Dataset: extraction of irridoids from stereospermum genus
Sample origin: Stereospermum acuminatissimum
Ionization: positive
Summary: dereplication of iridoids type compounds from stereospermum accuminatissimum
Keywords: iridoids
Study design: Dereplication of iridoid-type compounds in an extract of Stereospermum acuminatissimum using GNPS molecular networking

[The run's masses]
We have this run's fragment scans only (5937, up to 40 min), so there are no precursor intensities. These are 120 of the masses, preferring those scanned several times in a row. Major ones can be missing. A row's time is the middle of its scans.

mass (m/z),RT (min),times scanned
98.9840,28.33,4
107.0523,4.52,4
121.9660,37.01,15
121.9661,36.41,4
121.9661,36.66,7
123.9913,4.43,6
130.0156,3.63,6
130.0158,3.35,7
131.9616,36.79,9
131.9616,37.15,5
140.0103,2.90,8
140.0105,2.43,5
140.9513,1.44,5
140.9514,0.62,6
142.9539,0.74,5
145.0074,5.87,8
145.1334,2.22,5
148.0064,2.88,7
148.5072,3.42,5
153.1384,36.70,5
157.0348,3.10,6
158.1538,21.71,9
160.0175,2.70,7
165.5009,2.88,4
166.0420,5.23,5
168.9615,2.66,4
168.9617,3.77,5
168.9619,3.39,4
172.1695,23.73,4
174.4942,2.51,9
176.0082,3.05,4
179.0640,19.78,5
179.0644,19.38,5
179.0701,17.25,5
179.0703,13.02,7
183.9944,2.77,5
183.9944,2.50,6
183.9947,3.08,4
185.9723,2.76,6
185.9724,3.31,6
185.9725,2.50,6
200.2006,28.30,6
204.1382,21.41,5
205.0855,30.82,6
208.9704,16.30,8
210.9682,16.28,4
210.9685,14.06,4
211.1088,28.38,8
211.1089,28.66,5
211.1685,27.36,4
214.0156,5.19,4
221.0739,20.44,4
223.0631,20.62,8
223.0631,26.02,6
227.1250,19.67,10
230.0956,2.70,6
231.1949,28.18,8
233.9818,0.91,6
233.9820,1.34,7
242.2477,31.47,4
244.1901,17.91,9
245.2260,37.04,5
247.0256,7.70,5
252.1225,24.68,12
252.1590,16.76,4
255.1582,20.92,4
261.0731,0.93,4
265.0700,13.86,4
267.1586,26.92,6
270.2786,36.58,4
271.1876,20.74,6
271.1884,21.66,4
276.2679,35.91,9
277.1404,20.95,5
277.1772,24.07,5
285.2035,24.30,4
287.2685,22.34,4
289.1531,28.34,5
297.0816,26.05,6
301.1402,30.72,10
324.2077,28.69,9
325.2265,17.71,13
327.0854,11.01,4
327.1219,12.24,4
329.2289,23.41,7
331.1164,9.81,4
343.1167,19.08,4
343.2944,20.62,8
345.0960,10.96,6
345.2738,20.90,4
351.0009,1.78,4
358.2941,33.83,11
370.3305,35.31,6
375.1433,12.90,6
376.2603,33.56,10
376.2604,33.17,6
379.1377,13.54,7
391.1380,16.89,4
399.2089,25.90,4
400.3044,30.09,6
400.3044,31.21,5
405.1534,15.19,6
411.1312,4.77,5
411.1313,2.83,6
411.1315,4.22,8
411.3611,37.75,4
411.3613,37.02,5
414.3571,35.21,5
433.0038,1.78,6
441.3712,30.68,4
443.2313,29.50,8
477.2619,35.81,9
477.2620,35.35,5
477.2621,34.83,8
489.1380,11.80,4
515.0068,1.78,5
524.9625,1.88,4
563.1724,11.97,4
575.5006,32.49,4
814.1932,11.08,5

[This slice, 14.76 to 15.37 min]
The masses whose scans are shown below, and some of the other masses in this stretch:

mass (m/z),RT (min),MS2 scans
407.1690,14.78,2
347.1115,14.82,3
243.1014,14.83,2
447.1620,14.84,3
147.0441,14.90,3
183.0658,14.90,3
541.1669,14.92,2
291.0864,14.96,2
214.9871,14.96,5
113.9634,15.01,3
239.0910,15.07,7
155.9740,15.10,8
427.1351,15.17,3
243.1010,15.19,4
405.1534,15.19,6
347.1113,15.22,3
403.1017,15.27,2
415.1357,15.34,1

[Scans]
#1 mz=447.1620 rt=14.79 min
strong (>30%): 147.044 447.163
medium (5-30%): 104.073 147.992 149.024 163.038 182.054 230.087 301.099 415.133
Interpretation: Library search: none. Formula: undetermined.

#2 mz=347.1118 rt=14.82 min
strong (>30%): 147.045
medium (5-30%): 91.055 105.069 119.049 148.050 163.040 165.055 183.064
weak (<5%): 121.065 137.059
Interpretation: Tentative composition C18H19O7+.
Peak formulas, by exact mass: 91.055 C7H7+; 105.069 C8H9+; 119.049 C8H7O+; 121.065 C8H9O+; 137.059 C8H9O2+; 147.045 C9H7O2+; 163.040 C9H7O3+ loss of C9H12O4; 165.055 C9H9O3+ loss of C9H10O4

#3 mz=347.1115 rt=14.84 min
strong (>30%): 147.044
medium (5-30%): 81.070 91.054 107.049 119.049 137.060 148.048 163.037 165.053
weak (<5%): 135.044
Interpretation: Tentative composition C18H19O7+.
Peak formulas, by exact mass: 81.070 C6H9+; 91.054 C7H7+; 107.049 C7H7O+; 119.049 C8H7O+; 135.044 C8H7O2+; 137.060 C8H9O2+; 147.044 C9H7O2+

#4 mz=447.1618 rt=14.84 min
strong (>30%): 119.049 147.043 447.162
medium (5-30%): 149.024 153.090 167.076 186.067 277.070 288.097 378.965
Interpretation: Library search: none. Formula: undetermined.

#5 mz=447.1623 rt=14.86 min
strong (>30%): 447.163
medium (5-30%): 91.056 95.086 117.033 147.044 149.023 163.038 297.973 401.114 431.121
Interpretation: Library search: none. Formula: undetermined. Fragments with one fitting formula: 95.086 C7H11+.

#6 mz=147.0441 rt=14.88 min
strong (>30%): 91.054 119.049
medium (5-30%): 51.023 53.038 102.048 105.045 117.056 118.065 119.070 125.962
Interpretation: Composition C9H7O2+; not identified further. This scan alone may not settle the call.
Peak formulas, by exact mass: 51.023 C4H3+ loss of C5H4O2; 91.054 C7H7+ loss of C2O2; 119.049 C8H7O+ loss of CO

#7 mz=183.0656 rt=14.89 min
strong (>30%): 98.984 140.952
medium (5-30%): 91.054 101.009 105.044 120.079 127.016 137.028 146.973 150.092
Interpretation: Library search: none. Formula: undetermined. Fragments with one fitting formula: 105.044 C6H5N2+, 91.054 C7H7+. Commonly read as 91.054 (benzyl or tropylium), though other structures fit.

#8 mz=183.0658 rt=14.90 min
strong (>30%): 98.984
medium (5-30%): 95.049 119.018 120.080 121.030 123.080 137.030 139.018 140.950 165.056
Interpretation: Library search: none. Formula: undetermined. Losses from the precursor: H2O to 165.056. Fragments with one fitting formula: 123.080 C8H11O+, 120.080 C8H10N+, 95.049 C6H7O+.

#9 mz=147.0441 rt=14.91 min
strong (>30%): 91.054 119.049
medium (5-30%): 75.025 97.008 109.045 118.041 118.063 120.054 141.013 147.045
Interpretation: Composition C9H7O2+; not identified further. This scan alone may not settle the call.
Peak formulas, by exact mass: 91.054 C7H7+ loss of C2O2; 119.049 C8H7O+ loss of CO; 147.045 C9H7O2+ precursor

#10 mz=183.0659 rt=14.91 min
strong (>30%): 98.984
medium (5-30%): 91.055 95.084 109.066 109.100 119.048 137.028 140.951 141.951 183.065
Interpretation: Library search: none. Formula: undetermined. Losses from the precursor: C2H2O3 to 109.066. Fragments with one fitting formula: 91.055 C7H7+.

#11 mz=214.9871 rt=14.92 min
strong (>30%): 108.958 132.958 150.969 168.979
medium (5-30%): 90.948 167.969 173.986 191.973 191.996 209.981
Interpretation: Likely inorganic or metal-containing ion.

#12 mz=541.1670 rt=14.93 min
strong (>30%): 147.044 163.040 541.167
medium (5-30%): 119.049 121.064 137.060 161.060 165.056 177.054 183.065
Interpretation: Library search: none. Formula: undetermined.

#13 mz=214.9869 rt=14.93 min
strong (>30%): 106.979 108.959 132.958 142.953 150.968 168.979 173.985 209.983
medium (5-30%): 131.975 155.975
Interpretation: Likely inorganic or metal-containing ion.

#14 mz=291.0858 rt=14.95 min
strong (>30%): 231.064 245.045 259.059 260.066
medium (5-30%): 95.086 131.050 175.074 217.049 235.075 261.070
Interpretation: Tentative composition C15H15O6+.

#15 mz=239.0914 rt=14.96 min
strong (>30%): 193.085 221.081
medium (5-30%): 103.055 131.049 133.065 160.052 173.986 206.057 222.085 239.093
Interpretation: Composition C12H15O5+; not identified further. This scan alone may not settle the call.
Peak formulas, by exact mass: 103.055 C8H7+ loss of C4H8O5; 131.049 C9H7O+ loss of C3H8O4; 133.065 C9H9O+ loss of C3H6O4; 160.052 C10H8O2+•; 193.085 C11H13O3+ loss of CH2O2; 206.057 C11H10O4+•; 221.081 C12H13O4+ loss of H2O; 239.093 C12H15O5+ precursor

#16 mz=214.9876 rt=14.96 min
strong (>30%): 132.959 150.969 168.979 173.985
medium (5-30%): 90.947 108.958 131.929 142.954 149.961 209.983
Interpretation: Likely inorganic or metal-containing ion.

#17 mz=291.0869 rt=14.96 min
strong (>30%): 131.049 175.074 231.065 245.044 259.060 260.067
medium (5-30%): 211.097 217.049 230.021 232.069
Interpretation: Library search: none. Formula: undetermined.

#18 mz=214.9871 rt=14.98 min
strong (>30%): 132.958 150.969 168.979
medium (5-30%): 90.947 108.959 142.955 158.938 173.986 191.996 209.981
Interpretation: Likely inorganic or metal-containing ion.

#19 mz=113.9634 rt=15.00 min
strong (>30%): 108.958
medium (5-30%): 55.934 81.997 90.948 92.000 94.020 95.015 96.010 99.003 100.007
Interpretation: Likely inorganic or metal-containing ion.

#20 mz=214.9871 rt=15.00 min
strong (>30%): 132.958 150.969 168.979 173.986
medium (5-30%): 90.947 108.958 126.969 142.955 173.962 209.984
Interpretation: Likely inorganic or metal-containing ion.

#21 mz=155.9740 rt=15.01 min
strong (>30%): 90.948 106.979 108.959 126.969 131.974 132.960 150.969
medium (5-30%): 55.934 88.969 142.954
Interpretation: Likely inorganic or metal-containing ion.

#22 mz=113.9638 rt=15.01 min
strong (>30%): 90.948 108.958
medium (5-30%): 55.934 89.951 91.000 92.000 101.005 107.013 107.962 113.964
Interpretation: Likely inorganic or metal-containing ion.

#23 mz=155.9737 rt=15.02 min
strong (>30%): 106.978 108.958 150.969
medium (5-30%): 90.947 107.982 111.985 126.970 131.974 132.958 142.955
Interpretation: Likely inorganic or metal-containing ion.

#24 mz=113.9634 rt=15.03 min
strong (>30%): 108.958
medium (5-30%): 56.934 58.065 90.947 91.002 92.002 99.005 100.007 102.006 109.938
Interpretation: Likely inorganic or metal-containing ion.

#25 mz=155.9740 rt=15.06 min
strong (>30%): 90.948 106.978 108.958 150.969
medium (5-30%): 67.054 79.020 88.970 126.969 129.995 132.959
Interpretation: Likely inorganic or metal-containing ion.

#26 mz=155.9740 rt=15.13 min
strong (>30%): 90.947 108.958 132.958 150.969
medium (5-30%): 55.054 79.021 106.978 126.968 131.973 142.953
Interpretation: Likely inorganic or metal-containing ion.

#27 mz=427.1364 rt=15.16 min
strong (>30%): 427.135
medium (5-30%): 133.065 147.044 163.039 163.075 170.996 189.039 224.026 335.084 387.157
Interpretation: Ion C21H24NaO8+, likely [M+Na]+ of C21H24O8; structure open. Another ion of the same compound would help confirm this.
Peak formulas, by exact mass: 133.065 C9H9O+; 147.044 C9H7O2+; 163.039 C9H7O3+; 163.075 C10H11O2+; 189.039 C7H9O6+; 427.135 C21H24NaO8+ precursor

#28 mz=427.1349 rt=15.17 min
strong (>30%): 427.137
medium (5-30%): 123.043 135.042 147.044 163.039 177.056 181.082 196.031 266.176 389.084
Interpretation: Composition C21H24NaO8+; not identified further. Another ion of the same compound would help confirm this.

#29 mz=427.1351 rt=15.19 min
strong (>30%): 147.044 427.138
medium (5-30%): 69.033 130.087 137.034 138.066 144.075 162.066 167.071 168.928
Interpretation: Composition C21H24NaO8+; not identified further. Another ion of the same compound would help confirm this.

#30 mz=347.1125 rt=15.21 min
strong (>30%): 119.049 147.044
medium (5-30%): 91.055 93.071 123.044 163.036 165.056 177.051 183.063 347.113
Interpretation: Tentative composition C18H19O7+. This scan alone may not settle the call.
Peak formulas, by exact mass: 91.055 C7H7+; 93.071 C7H9+; 119.049 C8H7O+; 123.044 C7H7O2+; 147.044 C9H7O2+; 347.113 C18H19O7+ precursor

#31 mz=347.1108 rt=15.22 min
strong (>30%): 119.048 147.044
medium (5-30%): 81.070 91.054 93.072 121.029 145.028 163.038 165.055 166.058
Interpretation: Tentative composition C18H19O7+.
Peak formulas, by exact mass: 81.070 C6H9+; 91.054 C7H7+; 119.048 C8H7O+; 121.029 C7H5O2+; 145.028 C9H5O2+; 147.044 C9H7O2+; 163.038 C9H7O3+ loss of C9H12O4; 165.055 C9H9O3+ loss of C9H10O4

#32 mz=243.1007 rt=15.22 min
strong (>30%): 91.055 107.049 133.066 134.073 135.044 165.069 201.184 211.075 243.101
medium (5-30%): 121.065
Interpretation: Composition C15H15O3+; not identified further.
Peak formulas, by exact mass: 91.055 C7H7+ loss of C8H8O3; 107.049 C7H7O+ loss of C8H8O2; 121.065 C8H9O+ loss of C7H6O2; 133.066 C9H9O+ loss of C6H6O2; 134.073 C9H10O+•; 135.044 C8H7O2+ loss of C7H8O; 165.069 C13H9+ loss of C2H6O3; 211.075 C14H11O2+ loss of CH4O; 243.101 C15H15O3+ precursor

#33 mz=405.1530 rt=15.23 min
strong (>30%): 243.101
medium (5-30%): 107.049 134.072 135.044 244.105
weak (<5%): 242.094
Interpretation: Comes out with scan 27, and the two masses fit one molecule, C21H24O8, as [M+Na]+ there and [M+H]+ here. That would make the ion C21H25O8+.
Ranked candidates for C21H24O8 [M+H]+: Desoxyrhaponticin, COc1ccc(C=Cc2cc(O)cc(OC3OC(CO)C(O)C(O)C3O)c2)cc1 11%; Pinostilbenoside, COc1cc(O)cc(C=Cc2ccc(OC3OC(CO)C(O)C(O)C3O)cc2)c1 9%; not listed 80%
Peak formulas, by exact mass: 107.049 C7H7O+; 135.044 C8H7O2+; 243.101 C15H15O3+ loss of C6H10O5

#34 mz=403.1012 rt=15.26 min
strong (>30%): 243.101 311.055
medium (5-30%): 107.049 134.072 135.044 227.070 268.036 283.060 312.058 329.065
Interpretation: Ion C20H19O9+, likely [M+H]+ of C20H18O9; structure open.
Peak formulas, by exact mass: 107.049 C7H7O+; 135.044 C8H7O2+; 227.070 C14H11O3+ loss of C6H8O6; 243.101 C15H15O3+ loss of C5H4O6; 268.036 C15H8O5+•; 283.060 C16H11O5+ loss of C4H8O4; 311.055 C17H11O6+ loss of C3H8O3; 329.065 C17H13O7+ loss of C3H6O2

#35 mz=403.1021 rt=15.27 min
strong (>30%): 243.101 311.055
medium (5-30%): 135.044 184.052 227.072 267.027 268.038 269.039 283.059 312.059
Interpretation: Ion C20H19O9+, likely [M+H]+ of C20H18O9; structure open.
Peak formulas, by exact mass: 135.044 C8H7O2+; 243.101 C15H15O3+ loss of C5H4O6; 283.059 C16H11O5+ loss of C4H8O4; 311.055 C17H11O6+ loss of C3H8O3

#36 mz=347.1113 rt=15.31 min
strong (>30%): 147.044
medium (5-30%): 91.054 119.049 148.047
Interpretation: Tentative composition C18H19O7+.
Peak formulas, by exact mass: 91.054 C7H7+; 119.049 C8H7O+; 147.044 C9H7O2+

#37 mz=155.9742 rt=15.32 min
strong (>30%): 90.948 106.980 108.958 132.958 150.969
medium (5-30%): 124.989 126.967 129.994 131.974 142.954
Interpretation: Likely inorganic or metal-containing ion.

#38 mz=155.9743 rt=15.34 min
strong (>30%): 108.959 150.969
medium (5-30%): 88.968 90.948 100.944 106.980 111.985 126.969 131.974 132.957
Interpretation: Likely inorganic or metal-containing ion.

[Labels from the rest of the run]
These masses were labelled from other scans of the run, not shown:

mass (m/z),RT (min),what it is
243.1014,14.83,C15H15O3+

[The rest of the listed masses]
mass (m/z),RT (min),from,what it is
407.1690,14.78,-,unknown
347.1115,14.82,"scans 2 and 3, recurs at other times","tentatively C18H19O7+ (perhaps background, or a peak's tail)"
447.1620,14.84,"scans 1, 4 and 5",unknown
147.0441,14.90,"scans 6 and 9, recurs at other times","probably C9H7O2+ (perhaps background, or a peak's tail)"
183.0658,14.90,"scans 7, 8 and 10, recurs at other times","unknown (perhaps background, or a peak's tail)"
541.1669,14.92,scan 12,unknown
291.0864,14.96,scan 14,tentatively C15H15O6+
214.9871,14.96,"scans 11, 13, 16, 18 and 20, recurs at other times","probably an inorganic or metal-containing ion (perhaps background, or a peak's tail)"
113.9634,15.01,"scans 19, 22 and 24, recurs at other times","probably an inorganic or metal-containing ion (perhaps background, or a peak's tail)"
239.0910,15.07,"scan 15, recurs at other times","probably C12H15O5+ (perhaps background, or a peak's tail)"
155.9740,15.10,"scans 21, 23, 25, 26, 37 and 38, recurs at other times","probably an inorganic or metal-containing ion (perhaps background, or a peak's tail)"
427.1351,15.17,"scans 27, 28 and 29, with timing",probably [M+Na]+ of the molecule that gives 405.1534 (C21H24O8)
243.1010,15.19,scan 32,C15H15O3+
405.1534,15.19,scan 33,probably C21H24O8 [M+H]+
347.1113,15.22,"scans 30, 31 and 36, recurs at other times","tentatively C18H19O7+ (perhaps background, or a peak's tail)"
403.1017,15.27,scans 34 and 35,probably C20H18O9 [M+H]+
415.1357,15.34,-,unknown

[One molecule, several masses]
- At 15.19 min, 2 masses probably come from one molecule, C21H24O8: 405.1534 [M+H]+ and 427.1351 [M+Na]+.